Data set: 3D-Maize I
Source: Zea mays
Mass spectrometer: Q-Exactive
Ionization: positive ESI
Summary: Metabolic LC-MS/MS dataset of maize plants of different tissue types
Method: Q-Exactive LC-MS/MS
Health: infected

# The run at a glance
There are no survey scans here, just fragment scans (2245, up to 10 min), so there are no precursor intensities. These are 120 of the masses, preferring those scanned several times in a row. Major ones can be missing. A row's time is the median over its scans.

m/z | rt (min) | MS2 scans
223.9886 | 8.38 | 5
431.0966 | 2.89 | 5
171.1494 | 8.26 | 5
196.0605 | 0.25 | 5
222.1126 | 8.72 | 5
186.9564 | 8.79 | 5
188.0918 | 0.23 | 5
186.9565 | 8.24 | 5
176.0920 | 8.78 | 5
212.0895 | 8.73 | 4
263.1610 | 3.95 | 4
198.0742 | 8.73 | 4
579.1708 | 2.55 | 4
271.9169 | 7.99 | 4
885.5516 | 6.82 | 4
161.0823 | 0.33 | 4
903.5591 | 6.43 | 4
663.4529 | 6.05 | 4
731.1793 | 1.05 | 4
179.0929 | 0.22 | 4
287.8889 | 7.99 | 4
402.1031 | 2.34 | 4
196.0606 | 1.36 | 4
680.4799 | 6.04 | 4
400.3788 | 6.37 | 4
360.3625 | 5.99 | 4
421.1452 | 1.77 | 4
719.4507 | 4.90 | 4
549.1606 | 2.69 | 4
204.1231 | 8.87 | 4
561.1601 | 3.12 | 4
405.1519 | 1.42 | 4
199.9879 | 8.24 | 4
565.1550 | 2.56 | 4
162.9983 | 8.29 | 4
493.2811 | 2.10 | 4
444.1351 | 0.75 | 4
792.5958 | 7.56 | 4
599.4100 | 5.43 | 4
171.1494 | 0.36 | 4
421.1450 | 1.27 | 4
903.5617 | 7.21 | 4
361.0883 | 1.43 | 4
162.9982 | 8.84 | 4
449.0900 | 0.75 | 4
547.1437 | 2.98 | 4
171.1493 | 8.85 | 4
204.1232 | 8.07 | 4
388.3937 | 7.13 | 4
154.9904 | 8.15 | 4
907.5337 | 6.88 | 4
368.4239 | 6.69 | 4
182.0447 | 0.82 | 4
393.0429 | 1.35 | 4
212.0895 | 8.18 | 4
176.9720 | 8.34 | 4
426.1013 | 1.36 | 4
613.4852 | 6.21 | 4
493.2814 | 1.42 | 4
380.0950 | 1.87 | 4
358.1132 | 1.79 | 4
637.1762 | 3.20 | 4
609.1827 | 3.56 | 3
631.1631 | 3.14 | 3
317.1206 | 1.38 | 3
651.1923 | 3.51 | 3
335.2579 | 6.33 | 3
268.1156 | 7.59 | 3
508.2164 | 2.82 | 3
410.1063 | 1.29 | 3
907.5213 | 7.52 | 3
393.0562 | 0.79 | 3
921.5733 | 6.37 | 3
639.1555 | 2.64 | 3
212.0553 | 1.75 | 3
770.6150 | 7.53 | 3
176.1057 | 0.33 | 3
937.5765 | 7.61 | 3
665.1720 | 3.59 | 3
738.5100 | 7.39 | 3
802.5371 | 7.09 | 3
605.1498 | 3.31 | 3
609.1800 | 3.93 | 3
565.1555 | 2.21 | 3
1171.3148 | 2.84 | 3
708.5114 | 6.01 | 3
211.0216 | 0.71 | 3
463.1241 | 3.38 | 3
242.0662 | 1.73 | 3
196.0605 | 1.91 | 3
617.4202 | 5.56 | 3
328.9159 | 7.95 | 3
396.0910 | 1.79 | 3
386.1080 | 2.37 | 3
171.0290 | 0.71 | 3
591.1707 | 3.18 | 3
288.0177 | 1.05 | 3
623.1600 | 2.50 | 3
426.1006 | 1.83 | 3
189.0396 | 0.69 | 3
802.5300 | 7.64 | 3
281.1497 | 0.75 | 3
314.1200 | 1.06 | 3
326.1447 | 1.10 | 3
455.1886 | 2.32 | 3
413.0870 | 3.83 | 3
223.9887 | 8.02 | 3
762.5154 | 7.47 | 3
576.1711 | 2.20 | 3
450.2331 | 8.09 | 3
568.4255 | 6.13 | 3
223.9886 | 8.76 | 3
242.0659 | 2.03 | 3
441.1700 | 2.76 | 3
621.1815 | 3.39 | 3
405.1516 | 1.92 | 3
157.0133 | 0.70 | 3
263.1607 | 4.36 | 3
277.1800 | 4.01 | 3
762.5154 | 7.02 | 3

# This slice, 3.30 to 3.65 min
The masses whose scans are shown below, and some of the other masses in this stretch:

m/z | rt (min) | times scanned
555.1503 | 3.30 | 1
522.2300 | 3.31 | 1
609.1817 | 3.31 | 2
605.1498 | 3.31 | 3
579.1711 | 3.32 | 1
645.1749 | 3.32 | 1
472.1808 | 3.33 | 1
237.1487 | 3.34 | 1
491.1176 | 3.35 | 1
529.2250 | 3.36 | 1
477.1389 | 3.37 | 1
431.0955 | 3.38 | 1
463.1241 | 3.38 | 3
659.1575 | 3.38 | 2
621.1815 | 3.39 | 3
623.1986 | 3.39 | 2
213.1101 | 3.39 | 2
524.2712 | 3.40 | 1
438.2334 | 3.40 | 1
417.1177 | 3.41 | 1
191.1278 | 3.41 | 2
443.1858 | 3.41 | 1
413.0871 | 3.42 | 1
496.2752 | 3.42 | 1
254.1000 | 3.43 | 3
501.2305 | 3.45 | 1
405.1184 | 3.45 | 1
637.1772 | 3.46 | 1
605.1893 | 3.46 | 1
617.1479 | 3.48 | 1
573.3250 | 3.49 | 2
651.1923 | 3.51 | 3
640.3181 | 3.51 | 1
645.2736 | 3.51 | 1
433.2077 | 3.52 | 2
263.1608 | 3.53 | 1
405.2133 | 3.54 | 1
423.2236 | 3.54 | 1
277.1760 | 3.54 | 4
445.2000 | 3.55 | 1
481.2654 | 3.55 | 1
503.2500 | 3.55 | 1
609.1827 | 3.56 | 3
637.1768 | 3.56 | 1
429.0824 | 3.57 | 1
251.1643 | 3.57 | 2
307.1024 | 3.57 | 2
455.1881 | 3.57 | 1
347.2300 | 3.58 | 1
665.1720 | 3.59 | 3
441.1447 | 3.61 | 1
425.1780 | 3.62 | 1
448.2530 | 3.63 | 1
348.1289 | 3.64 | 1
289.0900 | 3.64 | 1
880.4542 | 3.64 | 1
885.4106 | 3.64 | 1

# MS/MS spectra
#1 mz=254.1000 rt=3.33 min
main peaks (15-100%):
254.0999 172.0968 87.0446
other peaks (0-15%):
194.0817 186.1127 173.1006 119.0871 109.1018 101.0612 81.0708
Tentatively 2-[acetyl(2-acetyloxyethyl)amino]ethyl acetate, CC(=O)OCCN(CCOC(C)=O)C(C)=O (C10H17NO5, [M+Na]+). Estimated probability 0.64.
Possible structures for C10H17NO5 [M+Na]+ (probability): 2-[acetyl(2-acetyloxyethyl)amino]ethyl acetate, CC(=O)OCCN(CCOC(C)=O)C(C)=O 64%; something else 36%
Fragment ions: m/z 87.0446 C4H7O2+ loss of C6H10NNaO3; m/z 172.0968 C8H14NO3+ loss of C2H3NaO2; m/z 186.1127 C9H16NO3+ loss of CHNaO2; m/z 194.0817 C10H12NO3+; m/z 254.0999 precursor

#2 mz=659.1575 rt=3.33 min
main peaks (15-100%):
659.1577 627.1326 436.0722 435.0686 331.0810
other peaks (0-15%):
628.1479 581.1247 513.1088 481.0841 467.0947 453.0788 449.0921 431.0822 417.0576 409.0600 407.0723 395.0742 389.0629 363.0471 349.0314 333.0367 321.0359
Ion C29H32NaO16+, likely [M+Na]+ of C29H32O16; structure open. Estimated probability 0.93.
Fragment ions: m/z 331.0810 C17H15O7+; m/z 333.0367 C17H10NaO6+; m/z 349.0314 C17H10NaO7+; m/z 363.0471 C18H12NaO7+; m/z 389.0629 C20H14NaO7+; m/z 395.0742 C19H16NaO8+; m/z 417.0576 C21H14NaO8+; m/z 435.0686 C21H16NaO9+; m/z 453.0788 C21H18NaO10+; m/z 467.0947 C22H20NaO10+ loss of C7H12O6; m/z 481.0841 C17H21O16+ loss of C12H11Na; m/z 627.1326 C28H28NaO15+ loss of CH4O; m/z 659.1577 precursor

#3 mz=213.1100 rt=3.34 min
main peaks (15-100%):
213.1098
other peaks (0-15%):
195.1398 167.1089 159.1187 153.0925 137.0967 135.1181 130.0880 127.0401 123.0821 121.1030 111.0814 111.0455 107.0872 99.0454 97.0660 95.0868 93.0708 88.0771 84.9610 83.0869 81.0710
Best ion formula, uncertain: C9H18NaO4+. This ion alone may not settle the call.

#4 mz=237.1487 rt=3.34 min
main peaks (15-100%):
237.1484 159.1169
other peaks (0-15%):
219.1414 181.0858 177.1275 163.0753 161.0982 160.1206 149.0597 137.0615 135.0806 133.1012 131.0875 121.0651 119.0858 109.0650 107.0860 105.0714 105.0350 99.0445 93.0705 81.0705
The ion is C14H21O3+. Estimated probability 1.00.
Fragment ions: m/z 81.0705 C6H9+ loss of C8H12O3; m/z 93.0705 C7H9+ loss of C7H12O3; m/z 99.0445 C5H7O2+ loss of C9H14O; m/z 107.0860 C8H11+ loss of C6H10O3; m/z 109.0650 C7H9O+ loss of C7H12O2; m/z 119.0858 C9H11+ loss of C5H10O3; m/z 121.0651 C8H9O+ loss of C6H12O2; m/z 133.1012 C10H13+ loss of C4H8O3; m/z 135.0806 C9H11O+ loss of C5H10O2; m/z 149.0597 C9H9O2+ loss of C5H12O; m/z 159.1169 C12H15+ loss of C2H6O3; m/z 163.0753 C10H11O2+ loss of C4H10O; m/z 177.1275 C12H17O+ loss of C2H4O2; m/z 181.0858 C10H13O3+ loss of C4H8; m/z 237.1484 precursor

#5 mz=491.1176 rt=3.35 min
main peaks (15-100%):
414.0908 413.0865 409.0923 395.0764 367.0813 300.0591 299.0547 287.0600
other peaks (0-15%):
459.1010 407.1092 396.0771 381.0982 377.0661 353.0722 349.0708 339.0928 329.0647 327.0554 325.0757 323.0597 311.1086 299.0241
Ion C23H23O12+, likely [M+H]+ of C23H22O12; structure open. Estimated probability 0.96.
Fragment ions: m/z 287.0600 C8H15O11+; m/z 299.0241 C8H11O12+ loss of C15H12; m/z 299.0547 C16H11O6+ loss of C7H12O6; m/z 311.1086 C22H15O2+; m/z 325.0757 C11H17O11+ loss of C12H6O; m/z 327.0554 C10H15O12+ loss of C13H8; m/z 329.0647 C17H13O7+ loss of C6H10O5; m/z 349.0708 C20H13O6+; m/z 353.0722 C12H17O12+ loss of C11H6; m/z 367.0813 C20H15O7+ loss of C3H8O5; m/z 377.0661 C21H13O7+; m/z 381.0982 C21H17O7+ loss of C2H6O5; m/z 395.0764 C21H15O8+; m/z 409.0923 C22H17O8+; m/z 413.0865 C21H17O9+ loss of C2H6O3

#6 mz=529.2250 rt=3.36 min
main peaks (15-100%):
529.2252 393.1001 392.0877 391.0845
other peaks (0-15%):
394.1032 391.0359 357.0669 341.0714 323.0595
Ion C23H38NaO12+, likely [M+Na]+ of C23H38O12; structure open. Estimated probability 0.96.
Fragment ions: m/z 391.0845 C13H20NaO12+ loss of C10H18; m/z 393.1001 C13H22NaO12+ loss of C10H16; m/z 529.2252 precursor

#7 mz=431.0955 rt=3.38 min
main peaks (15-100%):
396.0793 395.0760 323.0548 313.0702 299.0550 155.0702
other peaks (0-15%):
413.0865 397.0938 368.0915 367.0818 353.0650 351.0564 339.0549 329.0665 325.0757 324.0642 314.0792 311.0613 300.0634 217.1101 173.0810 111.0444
Ion C21H19O10+, likely [M+H]+ of C21H18O10; structure open. Estimated probability 0.84. Likely class: Flavonoids.
Possible structures for C21H18O10 [M+H]+ (probability): Derhamnosylmaysin, CC1OC(c2c(O)cc3oc(-c4ccc(O)c(O)c4)cc(=O)c3c2O)C(O)C(O)C1=O 12%; something else 88%
Fragment ions: m/z 111.0444 C6H7O2+; m/z 155.0702 C8H11O3+; m/z 299.0550 C16H11O6+ loss of C5H8O4; m/z 313.0702 C17H13O6+ loss of C4H6O4; m/z 323.0548 C18H11O6+ loss of C3H8O4; m/z 329.0665 C17H13O7+ loss of C4H6O3; m/z 353.0650 C19H13O7+ loss of C2H6O3; m/z 367.0818 C20H15O7+ loss of CH2O2 + H2O; m/z 395.0760 C21H15O8+ loss of 2 H2O; m/z 413.0865 C21H17O9+ loss of H2O

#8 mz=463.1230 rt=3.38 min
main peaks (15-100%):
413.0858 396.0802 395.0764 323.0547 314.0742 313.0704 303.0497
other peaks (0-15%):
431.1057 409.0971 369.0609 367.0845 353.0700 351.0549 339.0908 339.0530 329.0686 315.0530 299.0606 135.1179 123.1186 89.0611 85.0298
Best ion formula, uncertain: C22H23O11+. This scan alone may not settle the call. Estimated probability 0.79.
Fragment ions: m/z 299.0606 C9H15O11+ loss of C13H8; m/z 303.0497 C15H11O7+ loss of C7H12O4; m/z 313.0704 C17H13O6+ loss of C5H10O5; m/z 369.0609 C19H13O8+; m/z 395.0764 C21H15O8+; m/z 413.0858 C21H17O9+

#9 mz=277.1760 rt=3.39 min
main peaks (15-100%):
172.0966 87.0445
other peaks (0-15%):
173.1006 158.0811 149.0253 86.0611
Best ion formula, uncertain: C12H25N2O5+. Estimated probability 0.90.
Fragment ions: m/z 87.0445 C4H7O2+ loss of C8H18N2O3; m/z 158.0811 C7H12NO3+ loss of C5H13NO2; m/z 172.0966 C8H14NO3+ loss of C4H11NO2

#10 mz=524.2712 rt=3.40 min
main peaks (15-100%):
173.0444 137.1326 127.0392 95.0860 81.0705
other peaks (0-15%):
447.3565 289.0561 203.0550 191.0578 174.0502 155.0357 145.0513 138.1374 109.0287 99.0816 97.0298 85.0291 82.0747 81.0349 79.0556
Elutes with scan 6, and the two masses fit one molecule, C23H38O12, as [M+Na]+ there and [M+NH4]+ here. The ion is then C23H42NO12+.
Fragment ions: m/z 81.0705 C6H9+; m/z 85.0291 C4H5O2+; m/z 95.0860 C7H11+; m/z 127.0392 C6H7O3+; m/z 137.1326 C10H17+; m/z 173.0444 C7H9O5+; m/z 203.0550 C8H11O6+

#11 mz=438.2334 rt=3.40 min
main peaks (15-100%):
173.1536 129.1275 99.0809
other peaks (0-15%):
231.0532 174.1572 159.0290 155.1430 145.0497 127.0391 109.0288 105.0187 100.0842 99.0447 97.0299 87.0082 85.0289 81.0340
Ion C19H36NO10+, likely [M+NH4]+ of C19H32O10; structure open. Estimated probability 0.97.
Fragment ions: m/z 85.0289 C4H5O2+; m/z 99.0809 C6H11O+; m/z 105.0187 C3H5O4+; m/z 109.0288 C6H5O2+; m/z 127.0391 C6H7O3+; m/z 129.1275 C8H17O+; m/z 145.0497 C6H9O4+; m/z 173.1536 C10H21O2+

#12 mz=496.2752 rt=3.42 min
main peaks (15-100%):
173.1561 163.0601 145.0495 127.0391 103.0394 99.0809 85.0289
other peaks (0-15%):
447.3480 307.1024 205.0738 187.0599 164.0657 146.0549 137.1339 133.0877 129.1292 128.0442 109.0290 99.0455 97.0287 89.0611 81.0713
Ion C22H42NO11+, likely [M+NH4]+ of C22H38O11; structure open. Estimated probability 0.97.
Fragment ions: m/z 85.0289 C4H5O2+; m/z 97.0287 C5H5O2+; m/z 99.0809 C6H11O+; m/z 103.0394 C4H7O3+; m/z 109.0290 C6H5O2+; m/z 127.0391 C6H7O3+; m/z 145.0495 C6H9O4+; m/z 163.0601 C6H11O5+; m/z 187.0599 C8H11O5+; m/z 307.1024 C12H19O9+ loss of C10H23NO2

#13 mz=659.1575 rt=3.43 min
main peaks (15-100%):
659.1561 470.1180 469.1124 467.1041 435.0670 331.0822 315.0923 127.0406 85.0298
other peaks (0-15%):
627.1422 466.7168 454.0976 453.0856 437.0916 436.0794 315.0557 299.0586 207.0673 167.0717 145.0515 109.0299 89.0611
Ion C29H32NaO16+, likely [M+Na]+ of C29H32O16; structure open. This scan alone may not settle the call. Estimated probability 0.86.
Fragment ions: m/z 299.0586 C7H16NaO11+; m/z 315.0557 C9H15O12+; m/z 315.0923 C10H19O11+; m/z 331.0822 C17H15O7+; m/z 453.0856 C14H22NaO15+; m/z 467.1041 C17H23O15+ loss of C12H9NaO; m/z 659.1561 precursor

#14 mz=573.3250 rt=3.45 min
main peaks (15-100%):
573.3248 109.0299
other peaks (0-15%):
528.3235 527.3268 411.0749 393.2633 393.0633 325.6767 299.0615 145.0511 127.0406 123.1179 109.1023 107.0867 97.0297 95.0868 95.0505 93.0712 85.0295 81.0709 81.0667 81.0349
Best ion formula, uncertain: C25H45N6O9+. The call may need more than this one scan.

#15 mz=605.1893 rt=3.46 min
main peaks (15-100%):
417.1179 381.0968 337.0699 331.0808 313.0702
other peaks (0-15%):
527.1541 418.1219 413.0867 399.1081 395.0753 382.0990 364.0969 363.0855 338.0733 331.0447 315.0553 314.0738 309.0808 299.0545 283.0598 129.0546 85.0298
Ion C29H33O14+, likely [M+H]+ of C29H32O14; structure open. Estimated probability 0.96.
Fragment ions: m/z 129.0546 C6H9O3+; m/z 283.0598 C16H11O5+; m/z 299.0545 C16H11O6+; m/z 309.0808 C11H17O10+; m/z 313.0702 C17H13O6+; m/z 315.0553 C9H15O12+; m/z 331.0447 C16H11O8+; m/z 331.0808 C17H15O7+; m/z 337.0699 C19H13O6+; m/z 363.0855 C21H15O6+; m/z 381.0968 C21H17O7+; m/z 395.0753 C21H15O8+; m/z 399.1081 C21H19O8+; m/z 413.0867 C21H17O9+ loss of C8H16O5; m/z 417.1179 C21H21O9+ loss of C8H12O5; m/z 527.1541 C27H27O11+ loss of C2H6O3

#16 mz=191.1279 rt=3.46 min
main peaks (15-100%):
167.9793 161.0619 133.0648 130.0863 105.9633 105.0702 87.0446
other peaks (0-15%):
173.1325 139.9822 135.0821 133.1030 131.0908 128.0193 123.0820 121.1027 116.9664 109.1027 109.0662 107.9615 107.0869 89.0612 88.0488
Ion C9H19O4+, likely [M+H]+ of C9H18O4; structure open. Much of the strong signal is not assigned to this ion.

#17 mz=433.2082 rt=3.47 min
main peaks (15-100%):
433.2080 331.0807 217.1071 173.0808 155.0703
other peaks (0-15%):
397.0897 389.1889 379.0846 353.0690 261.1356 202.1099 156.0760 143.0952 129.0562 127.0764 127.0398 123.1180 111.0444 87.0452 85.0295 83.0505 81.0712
Best ion formula, uncertain: C20H33O10+. This scan alone may not settle the call. Estimated probability 0.73.
Possible structures for C20H32O10 [M+H]+ (probability): 1,4,7,14,17,20-hexaoxacyclohexacosane-8,13,21,26-tetrone, O=C1CCCCC(=O)OCCOCCOC(=O)CCCCC(=O)OCCOCCO1 40%; something else 60%
Fragment ions: m/z 111.0444 C6H7O2+; m/z 127.0398 C6H7O3+; m/z 155.0703 C8H11O3+; m/z 173.0808 C8H13O4+; m/z 217.1071 C10H17O5+; m/z 433.2080 precursor

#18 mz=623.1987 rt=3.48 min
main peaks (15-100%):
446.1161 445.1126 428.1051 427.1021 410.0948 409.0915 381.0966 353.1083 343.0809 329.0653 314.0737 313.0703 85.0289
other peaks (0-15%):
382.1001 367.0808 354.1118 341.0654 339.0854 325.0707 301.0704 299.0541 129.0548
Ion C29H35O15+, likely [M+H]+ of C29H34O15; structure open. Estimated probability 0.77.
Fragment ions: m/z 85.0289 C4H5O2+; m/z 129.0548 C6H9O3+; m/z 299.0541 C16H11O6+; m/z 301.0704 C16H13O6+; m/z 313.0703 C17H13O6+; m/z 325.0707 C18H13O6+; m/z 329.0653 C17H13O7+; m/z 339.0854 C19H15O6+; m/z 341.0654 C18H13O7+; m/z 343.0809 C18H15O7+; m/z 353.1083 C13H21O11+; m/z 367.0808 C20H15O7+; m/z 381.0966 C21H17O7+; m/z 427.1021 C22H19O9+ loss of C7H16O6; m/z 445.1126 C22H21O10+ loss of C7H14O5

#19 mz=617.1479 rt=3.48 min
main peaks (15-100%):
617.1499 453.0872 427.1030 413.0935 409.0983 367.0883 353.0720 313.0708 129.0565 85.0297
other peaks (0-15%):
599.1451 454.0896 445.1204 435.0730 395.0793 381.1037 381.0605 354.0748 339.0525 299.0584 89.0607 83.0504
[M+Na]+ of C27H30O15; a weak lead is 2''-O-rhamnosylisoorietin, CC1OC(OC2C(c3c(O)cc4oc(-c5ccc(O)c(O)c5)cc(=O)c4c3O)OC(CO)C(O)C2O)C(O)C(O)C1O or something close to it. Estimated probability 0.68.
Fragment ions: m/z 89.0607 C4H9O2+; m/z 299.0584 C7H16NaO11+; m/z 313.0708 C17H13O6+; m/z 339.0525 C9H16NaO12+; m/z 353.0720 C12H17O12+; m/z 367.0883 C13H19O12+; m/z 381.0605 C20H13O8+; m/z 381.1037 C14H21O12+; m/z 395.0793 C12H20NaO13+; m/z 409.0983 C15H21O13+; m/z 413.0935 C14H21O14+; m/z 427.1030 C22H19O9+ loss of C5H11NaO6; m/z 445.1204 C15H25O15+ loss of C12H5Na; m/z 617.1499 precursor

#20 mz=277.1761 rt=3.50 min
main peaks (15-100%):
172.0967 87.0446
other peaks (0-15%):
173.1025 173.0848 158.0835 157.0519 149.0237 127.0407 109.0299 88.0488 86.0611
Best ion formula, uncertain: C12H25N2O5+. Estimated probability 0.90.
Fragment ions: m/z 87.0446 C4H7O2+ loss of C8H18N2O3; m/z 149.0237 C8H5O3+; m/z 172.0967 C8H14NO3+ loss of C4H11NO2

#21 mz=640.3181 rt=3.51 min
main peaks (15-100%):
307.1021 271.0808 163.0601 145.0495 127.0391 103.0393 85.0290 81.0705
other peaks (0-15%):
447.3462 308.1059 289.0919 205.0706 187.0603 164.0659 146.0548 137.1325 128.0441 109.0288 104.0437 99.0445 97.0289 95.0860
Ion C28H50NO15+, likely [M+NH4]+ of C28H46O15; structure open. Estimated probability 0.96.
Fragment ions: m/z 81.0705 C6H9+; m/z 85.0290 C4H5O2+; m/z 95.0860 C7H11+; m/z 97.0289 C5H5O2+; m/z 99.0445 C5H7O2+; m/z 103.0393 C4H7O3+; m/z 109.0288 C6H5O2+; m/z 127.0391 C6H7O3+; m/z 137.1325 C10H17+; m/z 145.0495 C6H9O4+; m/z 163.0601 C6H11O5+; m/z 187.0603 C8H11O5+; m/z 205.0706 C8H13O6+; m/z 271.0808 C12H15O7+; m/z 289.0919 C12H17O8+; m/z 307.1021 C12H19O9+

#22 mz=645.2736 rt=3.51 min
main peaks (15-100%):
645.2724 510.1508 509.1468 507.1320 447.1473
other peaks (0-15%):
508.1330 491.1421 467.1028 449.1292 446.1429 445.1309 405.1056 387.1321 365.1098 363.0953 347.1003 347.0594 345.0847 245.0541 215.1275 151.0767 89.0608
Elutes with scan 21, and the two masses fit one molecule, C28H46O15, as [M+NH4]+ there and [M+Na]+ here. That would make the ion C28H46NaO15+.
Fragment ions: m/z 215.1275 C11H19O4+; m/z 347.0594 C11H16NaO11+; m/z 365.1098 C14H21O11+; m/z 445.1309 C17H26NaO12+; m/z 447.1473 C17H28NaO12+ loss of C11H18O3; m/z 507.1320 C18H28NaO15+ loss of C10H18; m/z 509.1468 C18H30NaO15+ loss of C10H16; m/z 645.2724 precursor

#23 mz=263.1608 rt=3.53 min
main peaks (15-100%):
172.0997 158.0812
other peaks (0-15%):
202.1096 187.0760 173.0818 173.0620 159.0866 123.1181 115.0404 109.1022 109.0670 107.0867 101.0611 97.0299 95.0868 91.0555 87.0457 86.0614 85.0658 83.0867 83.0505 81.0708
Best ion formula, uncertain: C11H23N2O5+. The call may need more than this one scan. Estimated probability 0.57.
Fragment ions: m/z 158.0812 C7H12NO3+ loss of C4H11NO2; m/z 172.0997 C11H12N2+•

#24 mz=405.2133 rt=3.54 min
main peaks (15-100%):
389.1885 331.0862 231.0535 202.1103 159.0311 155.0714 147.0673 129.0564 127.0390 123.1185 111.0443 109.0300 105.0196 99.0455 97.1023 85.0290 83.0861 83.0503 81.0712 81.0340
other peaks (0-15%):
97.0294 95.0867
Ion C19H33O9+, likely [M+H]+ of C19H32O9; structure open.

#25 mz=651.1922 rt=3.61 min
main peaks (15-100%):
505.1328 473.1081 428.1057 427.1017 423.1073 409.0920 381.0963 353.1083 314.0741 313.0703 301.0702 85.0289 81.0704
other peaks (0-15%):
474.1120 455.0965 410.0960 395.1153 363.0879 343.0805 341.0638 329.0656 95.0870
Ion C30H35O16+, likely [M+H]+ of C30H34O16; structure open. Estimated probability 0.98.
Fragment ions: m/z 81.0704 C6H9+; m/z 85.0289 C4H5O2+; m/z 301.0702 C16H13O6+; m/z 313.0703 C17H13O6+; m/z 329.0656 C17H13O7+; m/z 343.0805 C18H15O7+; m/z 353.1083 C13H21O11+; m/z 363.0879 C21H15O6+; m/z 381.0963 C21H17O7+; m/z 409.0920 C22H17O8+; m/z 423.1073 C23H19O8+; m/z 427.1017 C22H19O9+; m/z 455.0965 C23H19O10+ loss of C7H16O6; m/z 473.1081 C23H21O11+ loss of C7H14O5; m/z 505.1328 C24H25O12+ loss of C6H10O4

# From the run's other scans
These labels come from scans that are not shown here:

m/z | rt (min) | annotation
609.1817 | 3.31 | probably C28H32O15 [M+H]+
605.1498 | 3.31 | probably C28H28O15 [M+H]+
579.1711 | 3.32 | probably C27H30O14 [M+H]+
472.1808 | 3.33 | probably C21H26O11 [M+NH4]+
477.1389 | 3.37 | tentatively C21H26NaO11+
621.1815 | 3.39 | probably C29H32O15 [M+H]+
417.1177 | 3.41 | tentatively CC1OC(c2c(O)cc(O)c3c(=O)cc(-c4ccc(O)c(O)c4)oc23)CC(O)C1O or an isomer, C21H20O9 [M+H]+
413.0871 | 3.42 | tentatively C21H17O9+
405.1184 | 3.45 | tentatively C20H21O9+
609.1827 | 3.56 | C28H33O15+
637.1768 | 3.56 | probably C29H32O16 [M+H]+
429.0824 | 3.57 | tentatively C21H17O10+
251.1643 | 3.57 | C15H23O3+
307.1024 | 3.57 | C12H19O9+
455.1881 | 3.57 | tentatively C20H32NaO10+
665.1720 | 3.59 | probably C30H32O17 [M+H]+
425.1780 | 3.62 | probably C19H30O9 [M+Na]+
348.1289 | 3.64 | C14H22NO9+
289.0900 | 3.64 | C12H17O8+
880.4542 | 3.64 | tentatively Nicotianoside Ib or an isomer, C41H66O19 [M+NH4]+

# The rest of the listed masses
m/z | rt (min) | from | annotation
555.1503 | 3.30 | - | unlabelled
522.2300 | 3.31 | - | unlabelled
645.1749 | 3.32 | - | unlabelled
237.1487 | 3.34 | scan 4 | C14H21O3+
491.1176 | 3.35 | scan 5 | probably C23H22O12 [M+H]+
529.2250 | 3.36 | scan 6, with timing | probably [M+Na]+ of the molecule that gives 524.2712 (C23H38O12)
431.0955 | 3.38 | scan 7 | probably C21H18O10 [M+H]+
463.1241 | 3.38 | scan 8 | tentatively C22H23O11+
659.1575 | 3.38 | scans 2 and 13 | probably C29H32O16 [M+Na]+
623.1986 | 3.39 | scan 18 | probably C29H34O15 [M+H]+
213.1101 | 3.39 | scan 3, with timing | probably [M+Na]+ of the molecule that gives 191.1278 (C9H18O4)
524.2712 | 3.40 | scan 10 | probably C23H38O12 [M+NH4]+
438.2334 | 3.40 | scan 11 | probably C19H32O10 [M+NH4]+
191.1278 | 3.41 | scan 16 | probably C9H18O4 [M+H]+ (the spectrum may be mixed)
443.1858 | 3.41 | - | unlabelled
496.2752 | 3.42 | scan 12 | probably C22H38O11 [M+NH4]+
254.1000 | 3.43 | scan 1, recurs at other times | tentatively 2-[acetyl(2-acetyloxyethyl)amino]ethyl acetate, C10H17NO5 [M+Na]+, usually a lab contaminant (perhaps background, or a peak's tail)
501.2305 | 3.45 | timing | probably [M+Na]+ of the molecule that gives 496.2752 (C22H38O11)
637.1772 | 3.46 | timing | probably [M+H]+ of the molecule that gives 659.1575 (C29H32O16)
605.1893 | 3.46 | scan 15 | probably C29H32O14 [M+H]+
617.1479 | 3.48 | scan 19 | tentatively 2''-O-rhamnosylisoorietin or an isomer, C27H30O15 [M+Na]+
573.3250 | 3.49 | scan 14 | tentatively C25H45N6O9+
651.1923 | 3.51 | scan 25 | probably C30H34O16 [M+H]+
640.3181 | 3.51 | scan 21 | probably C28H46O15 [M+NH4]+
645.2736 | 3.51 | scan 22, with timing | probably [M+Na]+ of the molecule that gives 640.3181 (C28H46O15)
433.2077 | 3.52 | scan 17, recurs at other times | tentatively C20H33O10+ (perhaps background, or a peak's tail)
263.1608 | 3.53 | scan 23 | tentatively C11H23N2O5+
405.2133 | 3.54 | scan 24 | probably C19H32O9 [M+H]+
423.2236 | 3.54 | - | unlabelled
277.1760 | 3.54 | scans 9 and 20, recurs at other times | tentatively C12H25N2O5+ (perhaps background, or a peak's tail)
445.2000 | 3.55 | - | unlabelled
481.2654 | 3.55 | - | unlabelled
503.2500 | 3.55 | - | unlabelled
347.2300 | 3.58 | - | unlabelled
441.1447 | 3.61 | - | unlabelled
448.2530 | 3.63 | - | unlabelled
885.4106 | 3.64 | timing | probably [M+Na]+ of the molecule that gives 880.4542 (tentatively Nicotianoside Ib or an isomer)

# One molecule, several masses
- At 3.38 min, 2 masses probably come from one molecule, C29H32O16: 659.1575 [M+Na]+ and 637.1772 [M+H]+.
- At 3.40 min, 2 masses probably come from one molecule, C23H38O12: 524.2712 [M+NH4]+ and 529.2250 [M+Na]+.
- At 3.41 min, 2 masses probably come from one molecule, C9H18O4: 191.1278 [M+H]+ and 213.1101 [M+Na]+.
- At 3.42 min, 2 masses probably come from one molecule, C22H38O11: 496.2752 [M+NH4]+ and 501.2305 [M+Na]+.
- At 3.51 min, 2 masses probably come from one molecule, C28H46O15: 640.3181 [M+NH4]+ and 645.2736 [M+Na]+.
- At 3.64 min, 2 masses probably come from one molecule, tentatively Nicotianoside Ib or an isomer (C41H66O19): 880.4542 [M+NH4]+ and 885.4106 [M+Na]+.